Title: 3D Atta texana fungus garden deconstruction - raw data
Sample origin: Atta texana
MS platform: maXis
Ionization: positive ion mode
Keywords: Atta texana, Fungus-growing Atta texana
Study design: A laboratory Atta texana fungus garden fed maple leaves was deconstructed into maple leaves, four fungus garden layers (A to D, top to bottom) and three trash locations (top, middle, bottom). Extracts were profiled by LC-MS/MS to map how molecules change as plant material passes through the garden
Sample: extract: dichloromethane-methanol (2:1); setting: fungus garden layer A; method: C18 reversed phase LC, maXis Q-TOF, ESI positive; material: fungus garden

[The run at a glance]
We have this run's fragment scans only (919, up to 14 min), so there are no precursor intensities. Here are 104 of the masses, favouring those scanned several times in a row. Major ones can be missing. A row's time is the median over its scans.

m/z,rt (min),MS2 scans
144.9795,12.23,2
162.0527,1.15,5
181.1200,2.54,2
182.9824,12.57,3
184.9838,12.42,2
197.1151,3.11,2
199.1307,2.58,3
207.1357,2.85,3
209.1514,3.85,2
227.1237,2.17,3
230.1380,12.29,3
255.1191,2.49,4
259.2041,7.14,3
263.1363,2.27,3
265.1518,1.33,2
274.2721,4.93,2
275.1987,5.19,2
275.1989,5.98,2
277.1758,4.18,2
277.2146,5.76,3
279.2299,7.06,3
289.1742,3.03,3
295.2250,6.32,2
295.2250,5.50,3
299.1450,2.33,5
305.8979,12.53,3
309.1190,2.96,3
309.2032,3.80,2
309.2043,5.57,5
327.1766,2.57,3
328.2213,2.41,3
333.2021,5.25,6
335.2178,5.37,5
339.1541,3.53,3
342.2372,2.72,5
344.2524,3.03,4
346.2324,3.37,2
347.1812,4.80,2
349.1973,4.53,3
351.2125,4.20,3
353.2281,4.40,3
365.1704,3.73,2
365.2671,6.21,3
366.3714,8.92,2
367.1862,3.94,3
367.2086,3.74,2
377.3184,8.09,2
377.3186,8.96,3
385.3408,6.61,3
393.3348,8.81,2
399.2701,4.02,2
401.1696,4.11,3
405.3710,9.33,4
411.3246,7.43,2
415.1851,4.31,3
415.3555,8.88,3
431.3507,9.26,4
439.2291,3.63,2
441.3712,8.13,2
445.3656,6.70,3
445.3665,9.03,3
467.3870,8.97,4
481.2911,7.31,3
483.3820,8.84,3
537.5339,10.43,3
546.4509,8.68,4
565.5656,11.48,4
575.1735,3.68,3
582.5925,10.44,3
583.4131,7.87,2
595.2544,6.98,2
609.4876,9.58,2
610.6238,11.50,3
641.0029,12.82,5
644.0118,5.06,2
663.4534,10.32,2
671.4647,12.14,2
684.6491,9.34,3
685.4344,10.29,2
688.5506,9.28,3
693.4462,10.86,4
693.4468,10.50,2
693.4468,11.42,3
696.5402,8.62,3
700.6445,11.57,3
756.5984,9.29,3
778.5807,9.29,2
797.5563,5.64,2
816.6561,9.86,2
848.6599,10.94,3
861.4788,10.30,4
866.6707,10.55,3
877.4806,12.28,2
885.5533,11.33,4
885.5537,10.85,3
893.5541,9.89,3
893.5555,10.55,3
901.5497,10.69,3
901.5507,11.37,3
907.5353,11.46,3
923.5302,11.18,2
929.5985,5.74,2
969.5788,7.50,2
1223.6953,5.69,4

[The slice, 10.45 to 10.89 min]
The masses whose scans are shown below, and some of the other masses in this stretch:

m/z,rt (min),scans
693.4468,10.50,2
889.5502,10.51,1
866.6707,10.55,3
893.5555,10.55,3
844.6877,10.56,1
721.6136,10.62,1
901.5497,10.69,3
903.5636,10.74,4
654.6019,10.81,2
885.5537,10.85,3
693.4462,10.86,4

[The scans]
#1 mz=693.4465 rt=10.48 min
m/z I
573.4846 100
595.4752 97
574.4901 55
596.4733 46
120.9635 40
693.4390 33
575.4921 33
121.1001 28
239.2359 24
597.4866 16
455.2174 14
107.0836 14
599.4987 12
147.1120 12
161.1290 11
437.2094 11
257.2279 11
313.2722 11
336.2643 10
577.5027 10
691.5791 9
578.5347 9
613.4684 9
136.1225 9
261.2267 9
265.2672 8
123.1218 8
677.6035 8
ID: Tentative composition C37H67NaO8P+. Another ion of the same compound would help confirm this.
Fragment ions: 121.1001 C9H13+; 239.2359 C16H31O+; 313.2722 C19H37O3+; 573.4846 C35H66NaO4+; 597.4866 C37H66NaO4+ (HO4P lost); 693.4390 C37H67NaO8P+ precursor

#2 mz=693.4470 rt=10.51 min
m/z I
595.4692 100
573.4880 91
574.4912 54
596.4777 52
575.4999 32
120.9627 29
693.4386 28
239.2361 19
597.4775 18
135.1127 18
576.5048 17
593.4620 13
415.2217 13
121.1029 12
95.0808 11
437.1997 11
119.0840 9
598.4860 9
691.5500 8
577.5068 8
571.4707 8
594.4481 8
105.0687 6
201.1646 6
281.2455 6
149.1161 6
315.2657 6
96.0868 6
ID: Neutral losses: H3PO4 to 595.4692. Low-mass fragments fit 135.1127 C5H15N2O2+. Formula: undetermined. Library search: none.

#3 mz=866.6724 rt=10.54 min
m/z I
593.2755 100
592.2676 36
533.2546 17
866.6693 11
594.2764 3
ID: Tentative composition C48H93NNaO10+. Another ion of the same compound would help confirm this. Some main peaks are unassigned, so the spectrum may be mixed.

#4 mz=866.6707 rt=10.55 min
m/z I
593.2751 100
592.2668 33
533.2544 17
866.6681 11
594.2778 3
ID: Composition C48H93NNaO10+; not identified further. Another ion of the same compound would help confirm this. Some main peaks are unassigned, so the spectrum may be mixed.

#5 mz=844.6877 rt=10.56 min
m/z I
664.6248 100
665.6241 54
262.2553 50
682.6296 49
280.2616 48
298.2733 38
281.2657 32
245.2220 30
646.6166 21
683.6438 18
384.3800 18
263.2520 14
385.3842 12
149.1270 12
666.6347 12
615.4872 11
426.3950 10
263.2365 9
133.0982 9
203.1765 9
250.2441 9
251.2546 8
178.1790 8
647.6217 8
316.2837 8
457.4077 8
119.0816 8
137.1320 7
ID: Neutral losses: C6H12O6 to 664.6248. Low-mass fragments fit 137.1320 C10H17+, 119.0816 C4H11N2O2+. Formula: undetermined. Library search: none.

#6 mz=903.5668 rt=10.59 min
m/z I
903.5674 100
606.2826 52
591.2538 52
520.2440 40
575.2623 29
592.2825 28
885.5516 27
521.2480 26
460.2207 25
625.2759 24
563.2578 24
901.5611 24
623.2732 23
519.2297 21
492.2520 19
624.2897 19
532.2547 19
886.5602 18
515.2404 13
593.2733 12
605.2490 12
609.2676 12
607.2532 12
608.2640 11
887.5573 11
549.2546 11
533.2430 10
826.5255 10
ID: Ion C55H75N4O7+, likely [M+H]+ of C55H74N4O7; structure open. This scan alone may not settle the call.
Fragment ions: 460.2207 C27H30N3O4+; 492.2520 C33H34NO3+; 515.2404 C32H35O6+; 519.2297 C33H31N2O4+; 520.2440 C29H34N3O6+; 532.2547 C31H36N2O6+•; 533.2430 C34H33N2O4+; 592.2825 C36H38N3O5+; 593.2733 C35H37N4O5+; 605.2490 C36H35N3O6+•; 606.2826 C38H40NO6+; 607.2532 C35H35N4O6+; 608.2640 C37H38NO7+; 609.2676 C35H37N4O6+; 623.2732 C37H39N2O7+; 625.2759 C36H39N3O7+•; 885.5516 C55H73N4O6+ (H2O lost); 886.5602 C55H74N4O6+•

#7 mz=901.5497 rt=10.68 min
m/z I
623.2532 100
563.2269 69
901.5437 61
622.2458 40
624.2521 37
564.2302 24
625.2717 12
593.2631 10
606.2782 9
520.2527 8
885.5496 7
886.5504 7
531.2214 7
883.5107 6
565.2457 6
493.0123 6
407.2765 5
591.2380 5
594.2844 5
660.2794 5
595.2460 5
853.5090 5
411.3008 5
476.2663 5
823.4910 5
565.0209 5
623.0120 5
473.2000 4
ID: Tentative composition C55H73N4O7+.

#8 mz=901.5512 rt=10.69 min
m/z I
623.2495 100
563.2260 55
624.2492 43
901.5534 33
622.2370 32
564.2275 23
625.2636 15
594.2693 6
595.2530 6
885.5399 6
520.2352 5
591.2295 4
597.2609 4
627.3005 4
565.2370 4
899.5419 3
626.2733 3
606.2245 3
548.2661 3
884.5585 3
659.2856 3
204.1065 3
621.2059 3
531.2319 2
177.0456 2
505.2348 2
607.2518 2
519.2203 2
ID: Ion C55H73N4O7+, likely [M+H]+ of C55H72N4O7; structure open.
Structure candidates for C55H72N4O7 [M+H]+, most likely first: C=CC1=C(C)C2=NC1=CC1=NC(=C(CC)C1=CO)C=c1[nH]c3c(c1C)C(=O)C(O)(C(=O)OC)C=3C1=NC(=C2)C(C)C1CCC(=O)OCC=C(C)CCCC(C)CCCC(C)CCCC(C)C: 0.21; C=CC1=C(C)C2=NC1=CC1=NC(=CC3=NC4=C(C5=NC(=C2)C(C)C5CCC(=O)OCC=C(C)CCCC(C)CCCC(C)CCCC(C)C)C2(C(=O)OC)OOC2(O)C4=C3C)C(CC)=C1C: 0.10; C=CC1=C(C)C2=NC1=CC1=NC(=CC3=NC4=C(C5=NC(=C2)C(C)C5CCC(=O)OCC=C(C)CCCC(C)CCCC(C)CCCC(C)C)C(O)(C(=O)OC)OC(=O)C4=C3C)C(CC)=C1C (in silico): 0.04; none of these: 0.65
Fragment ions: 563.2260 C33H31N4O5+; 595.2530 C34H35N4O6+; 623.2495 C35H35N4O7+; 625.2636 C35H37N4O7+; 901.5534 C55H73N4O7+ precursor

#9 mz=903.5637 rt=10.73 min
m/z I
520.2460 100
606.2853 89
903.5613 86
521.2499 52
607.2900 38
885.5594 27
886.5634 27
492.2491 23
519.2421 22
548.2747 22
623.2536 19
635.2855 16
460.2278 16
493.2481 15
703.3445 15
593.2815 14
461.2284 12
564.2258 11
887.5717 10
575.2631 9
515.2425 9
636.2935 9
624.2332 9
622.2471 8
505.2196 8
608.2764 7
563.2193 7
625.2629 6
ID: Ion C55H75N4O7+, likely [M+H]+ of C55H74N4O7; structure open. This scan alone may not settle the call.
Fragment ions: 460.2278 C32H30NO2+; 461.2284 C24H33N2O7+; 492.2491 C28H34N3O5+; 493.2481 C32H33N2O3+; 505.2196 C30H33O7+; 519.2421 C34H33NO4+•; 521.2499 C29H35N3O6+•; 548.2747 C31H38N3O6+; 563.2193 C34H31N2O6+; 564.2258 C34H32N2O6+•; 575.2631 C35H35N4O4+; 606.2853 C38H40NO6+; 608.2764 C36H38N3O6+; 625.2629 C35H37N4O7+; 635.2855 C37H39N4O6+; 636.2935 C39H42NO7+; 886.5634 C55H74N4O6+•; 903.5613 C55H75N4O7+ precursor

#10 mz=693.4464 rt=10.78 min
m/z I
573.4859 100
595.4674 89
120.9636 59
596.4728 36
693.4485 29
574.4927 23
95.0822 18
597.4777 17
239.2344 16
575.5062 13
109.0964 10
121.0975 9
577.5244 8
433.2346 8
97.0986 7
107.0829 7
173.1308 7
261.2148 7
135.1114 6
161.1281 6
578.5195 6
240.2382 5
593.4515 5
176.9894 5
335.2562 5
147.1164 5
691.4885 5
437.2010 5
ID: Probably PA 34:3, C37H67O8P, as [M+Na]+. Another ion of the same compound would help confirm this.
Fragment ions: 147.1164 C11H15+; 433.2346 C21H38O7P+; 573.4859 C35H66NaO4+; 595.4674 C37H64NaO4+ (H3PO4 lost); 693.4485 C37H67NaO8P+ precursor

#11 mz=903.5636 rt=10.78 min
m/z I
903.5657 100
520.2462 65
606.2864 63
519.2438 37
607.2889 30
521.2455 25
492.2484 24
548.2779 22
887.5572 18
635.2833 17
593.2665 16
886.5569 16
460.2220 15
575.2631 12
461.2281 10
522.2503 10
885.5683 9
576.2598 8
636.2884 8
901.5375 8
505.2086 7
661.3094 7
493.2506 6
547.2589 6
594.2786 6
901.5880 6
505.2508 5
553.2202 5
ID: Tentative composition C55H75N4O7+. This scan alone may not settle the call.
Fragment ions: 460.2220 C27H30N3O4+; 492.2484 C28H34N3O5+; 505.2086 C27H29N4O6+; 505.2508 C33H33N2O3+; 521.2455 C33H33N2O4+; 547.2589 C35H35N2O4+; 553.2202 C34H33O7+; 575.2631 C35H35N4O4+; 593.2665 C36H37N2O6+; 606.2864 C38H40NO6+; 635.2833 C37H39N4O6+; 886.5569 C55H74N4O6+•; 903.5657 C55H75N4O7+ precursor

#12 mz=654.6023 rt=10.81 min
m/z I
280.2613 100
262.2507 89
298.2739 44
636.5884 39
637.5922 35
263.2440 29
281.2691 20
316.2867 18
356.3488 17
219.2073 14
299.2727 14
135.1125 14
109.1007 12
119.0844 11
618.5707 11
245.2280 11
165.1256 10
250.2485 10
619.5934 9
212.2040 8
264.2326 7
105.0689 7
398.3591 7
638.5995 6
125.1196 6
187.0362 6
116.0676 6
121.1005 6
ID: Composition C40H80NO5+; not identified further. This scan alone may not settle the call.

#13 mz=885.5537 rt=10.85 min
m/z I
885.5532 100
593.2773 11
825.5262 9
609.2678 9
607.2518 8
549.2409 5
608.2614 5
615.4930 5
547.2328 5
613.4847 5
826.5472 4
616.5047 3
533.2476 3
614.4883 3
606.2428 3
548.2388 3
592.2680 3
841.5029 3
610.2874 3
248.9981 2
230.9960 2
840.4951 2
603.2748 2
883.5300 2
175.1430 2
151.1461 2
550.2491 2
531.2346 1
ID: Tentative composition C55H73N4O6+.
Structure candidates for C55H72N4O6 [M+H]+, most likely first: Pheophytin-b, C=Cc1c(C)c2cc3nc(c4c5[nH]c(cc6nc(cc1[nH]2)C(C=O)=C6CC)c(C)c5C(=O)C4C(=O)OC)C(CCC(=O)OCC=C(C)CCCC(C)CCCC(C)CCCC(C)C)C3C: 0.19; none of these: 0.81
Fragment ions: 175.1430 C8H19N2O2+; 531.2346 C30H33N3O6+•; 547.2328 C33H31N4O4+; 548.2388 C33H32N4O4+•; 550.2491 C39H34O3+•; 592.2680 C37H38NO6+; 593.2773 C35H37N4O5+; 603.2748 C39H39O6+; 607.2518 C35H35N4O6+; 608.2614 C35H36N4O6+•; 609.2678 C35H37N4O6+; 614.4883 C37H64N3O4+; 615.4930 C46H63+; 825.5262 C53H69N4O4+ (C2H4O2 lost); 826.5472 C54H72N3O4+ (CHNO2 lost); 840.4951 C53H66N3O6+ (C2H7N lost); 841.5029 C53H67N3O6+•; 885.5532 C55H73N4O6+ precursor

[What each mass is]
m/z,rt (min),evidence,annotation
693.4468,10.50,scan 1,tentatively C37H67NaO8P+
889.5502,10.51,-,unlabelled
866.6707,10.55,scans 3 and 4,tentatively C48H93NNaO10+ (the spectrum may be mixed)
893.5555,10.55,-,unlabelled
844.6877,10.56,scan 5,unlabelled
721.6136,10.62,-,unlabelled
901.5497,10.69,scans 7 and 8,probably C55H72N4O7 [M+H]+
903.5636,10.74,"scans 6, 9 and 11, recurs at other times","probably C55H74N4O7 [M+H]+ (perhaps background, or a peak's tail)"
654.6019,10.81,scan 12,probably C40H80NO5+
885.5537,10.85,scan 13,tentatively C55H73N4O6+
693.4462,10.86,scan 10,"likely PA 34:3, C37H67O8P [M+Na]+"